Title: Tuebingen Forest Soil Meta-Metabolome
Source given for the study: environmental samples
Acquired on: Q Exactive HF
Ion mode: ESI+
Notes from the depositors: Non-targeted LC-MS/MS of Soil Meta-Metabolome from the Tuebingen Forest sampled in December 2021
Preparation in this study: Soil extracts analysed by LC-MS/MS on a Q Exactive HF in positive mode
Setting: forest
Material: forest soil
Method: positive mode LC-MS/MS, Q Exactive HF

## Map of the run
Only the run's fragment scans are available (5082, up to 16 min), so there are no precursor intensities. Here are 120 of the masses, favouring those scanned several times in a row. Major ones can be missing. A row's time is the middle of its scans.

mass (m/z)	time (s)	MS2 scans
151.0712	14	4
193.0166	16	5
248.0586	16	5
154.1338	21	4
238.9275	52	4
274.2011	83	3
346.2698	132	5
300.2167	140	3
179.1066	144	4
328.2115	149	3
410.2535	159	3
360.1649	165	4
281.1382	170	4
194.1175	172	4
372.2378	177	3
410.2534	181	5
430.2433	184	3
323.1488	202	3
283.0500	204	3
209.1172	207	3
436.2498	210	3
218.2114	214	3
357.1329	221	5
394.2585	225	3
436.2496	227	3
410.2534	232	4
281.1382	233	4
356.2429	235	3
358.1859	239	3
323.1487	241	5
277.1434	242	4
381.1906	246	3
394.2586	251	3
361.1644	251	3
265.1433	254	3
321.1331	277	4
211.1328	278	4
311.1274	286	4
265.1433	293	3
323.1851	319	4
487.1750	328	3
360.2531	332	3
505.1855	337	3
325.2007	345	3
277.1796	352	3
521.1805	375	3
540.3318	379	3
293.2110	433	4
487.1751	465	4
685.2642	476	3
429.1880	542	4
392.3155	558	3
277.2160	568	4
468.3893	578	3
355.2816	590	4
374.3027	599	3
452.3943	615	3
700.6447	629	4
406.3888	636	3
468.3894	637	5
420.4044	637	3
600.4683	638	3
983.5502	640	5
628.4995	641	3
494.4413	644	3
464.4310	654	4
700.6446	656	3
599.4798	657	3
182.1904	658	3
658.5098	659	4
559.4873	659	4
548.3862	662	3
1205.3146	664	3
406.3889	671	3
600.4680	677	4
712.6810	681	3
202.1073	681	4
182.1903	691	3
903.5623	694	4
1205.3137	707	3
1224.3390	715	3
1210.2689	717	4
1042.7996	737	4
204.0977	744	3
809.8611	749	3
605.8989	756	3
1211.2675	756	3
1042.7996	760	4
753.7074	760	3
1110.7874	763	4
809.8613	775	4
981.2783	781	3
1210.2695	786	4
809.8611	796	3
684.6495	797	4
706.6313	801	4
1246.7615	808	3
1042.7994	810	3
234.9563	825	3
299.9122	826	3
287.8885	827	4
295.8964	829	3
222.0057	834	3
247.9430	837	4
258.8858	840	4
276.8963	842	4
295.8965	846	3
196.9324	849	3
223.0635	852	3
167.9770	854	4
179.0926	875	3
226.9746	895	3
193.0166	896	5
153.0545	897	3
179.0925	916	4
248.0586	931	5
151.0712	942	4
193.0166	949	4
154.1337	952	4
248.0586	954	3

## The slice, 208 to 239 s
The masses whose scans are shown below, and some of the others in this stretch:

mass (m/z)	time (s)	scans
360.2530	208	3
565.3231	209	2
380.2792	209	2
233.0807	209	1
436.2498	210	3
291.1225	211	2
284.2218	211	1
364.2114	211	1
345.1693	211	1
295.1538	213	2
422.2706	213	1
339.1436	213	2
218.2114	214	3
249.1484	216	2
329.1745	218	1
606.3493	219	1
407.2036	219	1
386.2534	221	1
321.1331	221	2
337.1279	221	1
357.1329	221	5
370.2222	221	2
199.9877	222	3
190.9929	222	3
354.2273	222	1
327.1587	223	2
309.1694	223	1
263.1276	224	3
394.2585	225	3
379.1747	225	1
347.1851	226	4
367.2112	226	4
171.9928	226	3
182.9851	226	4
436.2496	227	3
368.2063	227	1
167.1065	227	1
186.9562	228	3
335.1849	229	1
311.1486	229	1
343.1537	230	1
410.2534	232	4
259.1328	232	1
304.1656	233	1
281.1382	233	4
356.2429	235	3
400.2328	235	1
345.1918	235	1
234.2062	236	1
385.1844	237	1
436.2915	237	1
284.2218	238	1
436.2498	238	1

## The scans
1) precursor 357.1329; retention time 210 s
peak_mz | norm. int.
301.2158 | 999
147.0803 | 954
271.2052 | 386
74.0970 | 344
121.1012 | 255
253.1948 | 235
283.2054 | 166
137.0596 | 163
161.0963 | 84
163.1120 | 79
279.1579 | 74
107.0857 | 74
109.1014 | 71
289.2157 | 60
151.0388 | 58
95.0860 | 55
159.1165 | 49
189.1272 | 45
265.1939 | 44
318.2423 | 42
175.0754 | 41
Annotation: Ion formula probably C20H21O6+. Much of the strong signal is not assigned to this ion.

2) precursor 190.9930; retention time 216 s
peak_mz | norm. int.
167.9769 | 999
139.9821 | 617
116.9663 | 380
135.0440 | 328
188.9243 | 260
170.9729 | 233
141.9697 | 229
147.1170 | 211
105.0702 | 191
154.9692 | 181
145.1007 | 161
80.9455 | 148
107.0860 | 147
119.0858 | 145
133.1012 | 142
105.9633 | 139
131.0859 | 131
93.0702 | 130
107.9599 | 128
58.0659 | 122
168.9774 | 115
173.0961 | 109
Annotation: Likely inorganic or metal-containing ion.

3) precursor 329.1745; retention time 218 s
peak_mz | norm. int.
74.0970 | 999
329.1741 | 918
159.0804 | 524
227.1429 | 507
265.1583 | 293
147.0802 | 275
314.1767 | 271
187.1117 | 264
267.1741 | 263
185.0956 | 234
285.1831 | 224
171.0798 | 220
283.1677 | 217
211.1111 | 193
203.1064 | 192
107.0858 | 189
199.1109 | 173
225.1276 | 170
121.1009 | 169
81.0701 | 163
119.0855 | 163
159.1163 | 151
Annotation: Ion formula C20H25O4+; adduct and structure open.
Peak assignments: 81.0701 C6H9+; 107.0858 C8H11+; 119.0855 C9H11+; 159.0804 C11H11O+; 171.0798 C12H11O+; 185.0956 C13H13O+; 187.1117 C13H15O+; 203.1064 C13H15O2+; 211.1111 C15H15O+; 225.1276 C16H17O+; 227.1429 C16H19O+; 265.1583 C19H21O+; 267.1741 C19H23O+; 329.1741 C20H25O4+ precursor

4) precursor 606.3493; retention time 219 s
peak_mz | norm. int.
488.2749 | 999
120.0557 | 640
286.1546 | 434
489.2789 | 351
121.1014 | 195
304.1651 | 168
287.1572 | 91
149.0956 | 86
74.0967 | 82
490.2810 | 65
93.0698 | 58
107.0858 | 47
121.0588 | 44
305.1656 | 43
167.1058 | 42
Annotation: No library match. Formula: undetermined. By mass alone: 120.0557 C6H6N3+, 93.0698 C7H9+, 74.0967 C4H12N+.

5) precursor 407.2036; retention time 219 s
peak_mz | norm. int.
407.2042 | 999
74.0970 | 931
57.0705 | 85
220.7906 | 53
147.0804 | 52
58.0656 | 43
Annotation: Ion formula probably C20H32NaO7+. A better scan would help confirm this.

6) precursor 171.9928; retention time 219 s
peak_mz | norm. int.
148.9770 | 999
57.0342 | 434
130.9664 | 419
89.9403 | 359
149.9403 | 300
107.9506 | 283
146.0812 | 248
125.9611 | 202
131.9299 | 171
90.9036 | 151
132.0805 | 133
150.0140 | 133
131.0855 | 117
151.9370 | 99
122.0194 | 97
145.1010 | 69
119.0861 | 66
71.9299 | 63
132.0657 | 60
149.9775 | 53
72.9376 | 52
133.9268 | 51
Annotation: Probably not a sample metabolite as such: iron adduct ion, FeC4H8N2O2+.

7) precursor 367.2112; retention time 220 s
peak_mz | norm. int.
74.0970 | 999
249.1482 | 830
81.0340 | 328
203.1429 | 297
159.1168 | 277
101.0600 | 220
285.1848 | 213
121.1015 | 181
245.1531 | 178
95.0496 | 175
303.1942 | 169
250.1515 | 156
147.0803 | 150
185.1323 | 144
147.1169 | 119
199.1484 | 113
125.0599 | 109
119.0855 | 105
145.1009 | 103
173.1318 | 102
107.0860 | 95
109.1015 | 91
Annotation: Likely formula C20H30O6 ([M+H]+, ion C20H31O6+).
Peak assignments: 81.0340 C5H5O+; 95.0496 C6H7O+; 101.0600 C5H9O2+; 107.0860 C8H11+; 109.1015 C8H13+; 119.0855 C9H11+; 125.0599 C7H9O2+; 173.1318 C13H17+; 185.1323 C14H17+; 199.1484 C15H19+; 203.1429 C14H19O+; 245.1531 C16H21O2+; 249.1482 C15H21O3+; 285.1848 C19H25O2+

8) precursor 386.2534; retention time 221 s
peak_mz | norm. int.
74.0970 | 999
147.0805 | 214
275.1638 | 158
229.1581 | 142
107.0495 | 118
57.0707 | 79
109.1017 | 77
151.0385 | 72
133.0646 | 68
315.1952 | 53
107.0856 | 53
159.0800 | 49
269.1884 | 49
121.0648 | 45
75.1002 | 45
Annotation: Ion formula probably C20H36NO6+.
Peak assignments: 57.0707 C4H9+; 107.0495 C7H7O+; 107.0856 C8H11+; 109.1017 C8H13+; 121.0648 C8H9O+; 133.0646 C9H9O+; 151.0385 C8H7O3+; 159.0800 C11H11O+; 275.1638 C17H23O3+; 315.1952 C20H27O3+

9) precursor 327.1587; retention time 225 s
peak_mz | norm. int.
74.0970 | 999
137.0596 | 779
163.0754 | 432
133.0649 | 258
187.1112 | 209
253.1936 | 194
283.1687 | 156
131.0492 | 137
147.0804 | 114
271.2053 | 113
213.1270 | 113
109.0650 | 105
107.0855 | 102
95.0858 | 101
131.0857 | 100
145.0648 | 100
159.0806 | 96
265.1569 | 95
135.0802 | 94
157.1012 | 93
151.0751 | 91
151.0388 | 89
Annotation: Ion formula C20H23O4+; adduct and structure open.
Peak assignments: 95.0858 C7H11+; 107.0855 C8H11+; 109.0650 C7H9O+; 131.0492 C9H7O+; 133.0649 C9H9O+; 135.0802 C9H11O+; 137.0596 C8H9O2+; 145.0648 C10H9O+; 151.0388 C8H7O3+; 151.0751 C9H11O2+; 157.1012 C12H13+; 159.0806 C11H11O+; 163.0754 C10H11O2+; 187.1112 C13H15O+; 213.1270 C15H17O+; 283.1687 C19H23O2+

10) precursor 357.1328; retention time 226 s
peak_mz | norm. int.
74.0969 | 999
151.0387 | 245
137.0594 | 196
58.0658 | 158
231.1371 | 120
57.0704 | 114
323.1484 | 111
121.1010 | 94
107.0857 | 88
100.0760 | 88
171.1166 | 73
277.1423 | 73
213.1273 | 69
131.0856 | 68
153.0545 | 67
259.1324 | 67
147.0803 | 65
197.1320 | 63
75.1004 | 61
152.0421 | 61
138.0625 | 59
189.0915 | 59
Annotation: Ion formula C20H21O6+; adduct and structure open. A better scan would help confirm this. Much of the strong signal is not assigned to this ion.

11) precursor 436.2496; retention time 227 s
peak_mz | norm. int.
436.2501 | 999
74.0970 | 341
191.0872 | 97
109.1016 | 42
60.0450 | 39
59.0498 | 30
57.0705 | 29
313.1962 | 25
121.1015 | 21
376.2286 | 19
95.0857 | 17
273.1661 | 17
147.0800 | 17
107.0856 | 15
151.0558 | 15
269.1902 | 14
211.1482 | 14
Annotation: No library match. Formula: undetermined. By mass alone: 109.1016 C8H13+, 95.0857 C7H11+, 74.0970 C4H12N+.

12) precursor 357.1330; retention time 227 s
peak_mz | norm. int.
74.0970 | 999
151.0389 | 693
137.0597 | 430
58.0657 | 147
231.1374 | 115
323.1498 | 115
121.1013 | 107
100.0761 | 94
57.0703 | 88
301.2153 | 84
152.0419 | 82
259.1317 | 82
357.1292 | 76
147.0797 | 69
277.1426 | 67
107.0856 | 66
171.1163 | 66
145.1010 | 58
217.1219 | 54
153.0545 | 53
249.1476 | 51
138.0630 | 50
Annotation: Ion formula C20H21O6+; adduct and structure open. A better scan would help confirm this.

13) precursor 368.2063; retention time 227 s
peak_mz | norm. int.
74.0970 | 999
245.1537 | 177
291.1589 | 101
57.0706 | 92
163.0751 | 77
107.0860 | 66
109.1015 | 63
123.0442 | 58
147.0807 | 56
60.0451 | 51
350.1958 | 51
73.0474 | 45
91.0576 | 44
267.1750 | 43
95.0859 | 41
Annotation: Ion formula C19H30NO6+; adduct and structure open.
Peak assignments: 57.0706 C4H9+; 95.0859 C7H11+; 107.0860 C8H11+; 109.1015 C8H13+; 123.0442 C7H7O2+; 163.0751 C10H11O2+; 245.1537 C16H21O2+; 291.1589 C17H23O4+; 350.1958 C19H28NO5+

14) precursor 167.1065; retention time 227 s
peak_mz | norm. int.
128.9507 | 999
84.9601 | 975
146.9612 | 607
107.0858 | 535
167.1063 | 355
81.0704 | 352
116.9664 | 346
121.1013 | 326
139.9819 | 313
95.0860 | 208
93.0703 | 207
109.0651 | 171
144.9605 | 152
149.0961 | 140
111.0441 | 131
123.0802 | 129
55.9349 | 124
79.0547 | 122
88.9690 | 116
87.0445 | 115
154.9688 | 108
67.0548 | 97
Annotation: Likely formula C10H14O2 ([M+H]+, ion C10H15O2+). Much of the strong signal is not assigned to this ion.

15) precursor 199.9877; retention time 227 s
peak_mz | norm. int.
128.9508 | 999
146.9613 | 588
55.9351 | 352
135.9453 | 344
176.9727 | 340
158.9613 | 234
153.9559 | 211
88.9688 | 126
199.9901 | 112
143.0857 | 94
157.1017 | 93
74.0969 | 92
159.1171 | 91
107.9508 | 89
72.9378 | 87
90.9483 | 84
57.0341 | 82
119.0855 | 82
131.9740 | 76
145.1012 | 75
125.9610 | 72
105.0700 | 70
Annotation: Likely inorganic or metal-containing ion.

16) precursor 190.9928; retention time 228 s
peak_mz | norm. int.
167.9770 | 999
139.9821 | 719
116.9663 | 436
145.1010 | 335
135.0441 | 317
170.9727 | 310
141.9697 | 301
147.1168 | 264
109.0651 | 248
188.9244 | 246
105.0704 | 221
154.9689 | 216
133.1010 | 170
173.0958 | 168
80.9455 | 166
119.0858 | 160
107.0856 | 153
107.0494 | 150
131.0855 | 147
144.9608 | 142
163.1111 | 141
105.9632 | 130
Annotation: Likely inorganic or metal-containing ion. A better scan would help confirm this.

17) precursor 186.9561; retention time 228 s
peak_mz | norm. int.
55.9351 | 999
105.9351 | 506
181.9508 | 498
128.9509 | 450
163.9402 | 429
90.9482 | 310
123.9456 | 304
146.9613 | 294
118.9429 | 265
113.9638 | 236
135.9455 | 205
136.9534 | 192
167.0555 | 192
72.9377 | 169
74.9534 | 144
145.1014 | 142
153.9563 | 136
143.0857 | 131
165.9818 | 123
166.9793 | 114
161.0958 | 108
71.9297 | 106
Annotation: Likely inorganic or metal-containing ion.

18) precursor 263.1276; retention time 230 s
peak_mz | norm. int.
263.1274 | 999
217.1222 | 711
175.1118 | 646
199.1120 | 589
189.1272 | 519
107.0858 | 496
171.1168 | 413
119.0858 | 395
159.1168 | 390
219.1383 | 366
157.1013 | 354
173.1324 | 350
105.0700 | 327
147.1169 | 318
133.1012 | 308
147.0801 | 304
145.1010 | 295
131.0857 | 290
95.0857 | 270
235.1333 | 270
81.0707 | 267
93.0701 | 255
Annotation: Ion formula C15H19O4+; adduct and structure open.
Peak assignments: 81.0707 C6H9+; 93.0701 C7H9+; 95.0857 C7H11+; 105.0700 C8H9+; 107.0858 C8H11+; 119.0858 C9H11+; 157.1013 C12H13+; 171.1168 C13H15+; 173.1324 C13H17+; 175.1118 C12H15O+; 189.1272 C13H17O+; 199.1120 C14H15O+; 217.1222 C14H17O2+; 219.1383 C14H19O2+; 235.1333 C14H19O3+; 263.1274 C15H19O4+ precursor

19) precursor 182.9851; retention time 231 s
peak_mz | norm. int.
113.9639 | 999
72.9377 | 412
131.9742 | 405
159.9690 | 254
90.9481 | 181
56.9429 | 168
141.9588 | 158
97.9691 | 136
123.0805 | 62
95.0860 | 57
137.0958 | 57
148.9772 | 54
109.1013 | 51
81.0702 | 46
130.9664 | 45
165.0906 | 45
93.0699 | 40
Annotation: Likely inorganic or metal-containing ion. A better scan would help confirm this.

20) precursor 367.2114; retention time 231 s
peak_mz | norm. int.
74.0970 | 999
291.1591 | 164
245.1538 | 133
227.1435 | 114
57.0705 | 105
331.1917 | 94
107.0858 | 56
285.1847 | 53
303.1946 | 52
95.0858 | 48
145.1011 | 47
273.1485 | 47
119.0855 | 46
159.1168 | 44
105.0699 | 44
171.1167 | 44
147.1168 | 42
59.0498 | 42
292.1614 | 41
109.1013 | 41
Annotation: Likely formula C20H30O6 ([M+H]+, ion C20H31O6+). Much of the strong signal is not assigned to this ion.

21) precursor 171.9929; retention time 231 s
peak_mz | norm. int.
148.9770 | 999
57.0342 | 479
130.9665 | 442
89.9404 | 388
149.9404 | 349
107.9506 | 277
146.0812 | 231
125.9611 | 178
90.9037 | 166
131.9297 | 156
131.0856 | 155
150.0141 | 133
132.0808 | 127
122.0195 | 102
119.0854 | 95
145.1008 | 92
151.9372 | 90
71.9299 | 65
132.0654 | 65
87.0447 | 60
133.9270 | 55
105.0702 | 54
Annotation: Probably not a sample metabolite as such: iron adduct ion, FeC4H8N2O2+.

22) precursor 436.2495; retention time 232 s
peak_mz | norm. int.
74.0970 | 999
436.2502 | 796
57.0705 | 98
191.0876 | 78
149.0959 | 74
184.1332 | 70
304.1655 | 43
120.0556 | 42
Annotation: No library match. Formula: undetermined. By mass alone: 74.0970 C4H12N+.

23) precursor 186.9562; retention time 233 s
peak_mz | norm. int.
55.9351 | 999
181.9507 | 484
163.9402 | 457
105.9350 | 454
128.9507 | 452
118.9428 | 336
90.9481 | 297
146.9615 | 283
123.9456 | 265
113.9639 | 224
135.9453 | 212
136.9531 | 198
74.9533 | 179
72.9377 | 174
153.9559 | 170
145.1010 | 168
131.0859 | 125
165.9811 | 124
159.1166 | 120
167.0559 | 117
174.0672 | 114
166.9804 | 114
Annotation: Likely inorganic or metal-containing ion.

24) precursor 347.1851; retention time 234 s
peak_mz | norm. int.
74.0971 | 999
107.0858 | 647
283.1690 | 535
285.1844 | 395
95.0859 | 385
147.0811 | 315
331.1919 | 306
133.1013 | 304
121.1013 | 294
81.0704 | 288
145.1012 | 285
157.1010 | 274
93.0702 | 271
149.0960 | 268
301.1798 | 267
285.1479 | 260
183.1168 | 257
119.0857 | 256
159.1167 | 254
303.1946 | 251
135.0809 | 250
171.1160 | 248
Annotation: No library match. Formula: undetermined. Precursor loses CH2O2 to 301.1798, CH2O2 + H2O to 283.1690. By mass alone: 157.1010 C12H13+, 135.0809 C9H11O+, 119.0857 C9H11+, 107.0858 C8H11+, 95.0859 C7H11+, 93.0702 C7H9+, 81.0704 C6H9+.

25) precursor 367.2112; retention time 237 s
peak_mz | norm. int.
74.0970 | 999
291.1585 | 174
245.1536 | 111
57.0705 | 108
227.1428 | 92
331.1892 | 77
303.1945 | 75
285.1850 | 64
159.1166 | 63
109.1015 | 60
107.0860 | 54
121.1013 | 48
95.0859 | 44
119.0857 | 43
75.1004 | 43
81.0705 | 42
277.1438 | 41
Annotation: Likely formula C20H30O6 ([M+H]+, ion C20H31O6+). Much of the strong signal is not assigned to this ion.

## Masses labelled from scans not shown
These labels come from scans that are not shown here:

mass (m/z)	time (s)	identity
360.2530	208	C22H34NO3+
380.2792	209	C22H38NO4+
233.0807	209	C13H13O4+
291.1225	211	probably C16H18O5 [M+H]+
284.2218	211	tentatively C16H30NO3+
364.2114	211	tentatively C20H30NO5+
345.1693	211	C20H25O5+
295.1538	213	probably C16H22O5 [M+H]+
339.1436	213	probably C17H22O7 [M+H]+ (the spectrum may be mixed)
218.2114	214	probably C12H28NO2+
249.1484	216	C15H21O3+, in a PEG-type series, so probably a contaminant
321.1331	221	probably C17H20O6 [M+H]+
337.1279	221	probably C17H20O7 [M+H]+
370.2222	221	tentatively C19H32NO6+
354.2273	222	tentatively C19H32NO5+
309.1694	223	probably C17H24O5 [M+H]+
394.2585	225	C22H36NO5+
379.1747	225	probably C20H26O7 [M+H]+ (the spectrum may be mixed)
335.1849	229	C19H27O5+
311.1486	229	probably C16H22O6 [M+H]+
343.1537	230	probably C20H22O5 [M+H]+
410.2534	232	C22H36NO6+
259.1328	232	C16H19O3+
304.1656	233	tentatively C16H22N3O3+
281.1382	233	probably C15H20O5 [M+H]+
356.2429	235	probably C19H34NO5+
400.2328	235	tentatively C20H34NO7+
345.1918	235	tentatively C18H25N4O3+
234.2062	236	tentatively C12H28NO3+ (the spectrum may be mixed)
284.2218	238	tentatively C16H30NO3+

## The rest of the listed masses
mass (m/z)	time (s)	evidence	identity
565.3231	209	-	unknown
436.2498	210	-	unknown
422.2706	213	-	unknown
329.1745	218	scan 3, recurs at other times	C20H25O4+ (perhaps background, or a peak's tail)
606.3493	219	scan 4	unknown
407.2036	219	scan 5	tentatively C20H32NaO7+
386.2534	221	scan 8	tentatively C20H36NO6+
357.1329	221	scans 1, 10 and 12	tentatively C20H21O6+ (the spectrum may be mixed)
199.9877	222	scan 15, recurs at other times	probably an inorganic or metal-containing ion (perhaps background, or a peak's tail)
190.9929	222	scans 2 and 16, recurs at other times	probably an inorganic or metal-containing ion (perhaps background, or a peak's tail)
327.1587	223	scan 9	C20H23O4+
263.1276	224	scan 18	C15H19O4+
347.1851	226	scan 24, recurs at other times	unknown (perhaps background, or a peak's tail)
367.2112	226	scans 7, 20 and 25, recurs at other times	probably C20H30O6 [M+H]+ (perhaps background, or a peak's tail)
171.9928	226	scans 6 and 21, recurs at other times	probably an iron adduct ion (perhaps background, or a peak's tail)
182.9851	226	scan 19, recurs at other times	probably an inorganic or metal-containing ion (perhaps background, or a peak's tail)
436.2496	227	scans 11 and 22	unknown
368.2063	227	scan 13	C19H30NO6+
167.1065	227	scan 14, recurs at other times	probably C10H14O2 [M+H]+ (the spectrum may be mixed) (perhaps background, or a peak's tail)
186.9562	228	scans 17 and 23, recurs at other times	probably an inorganic or metal-containing ion (perhaps background, or a peak's tail)
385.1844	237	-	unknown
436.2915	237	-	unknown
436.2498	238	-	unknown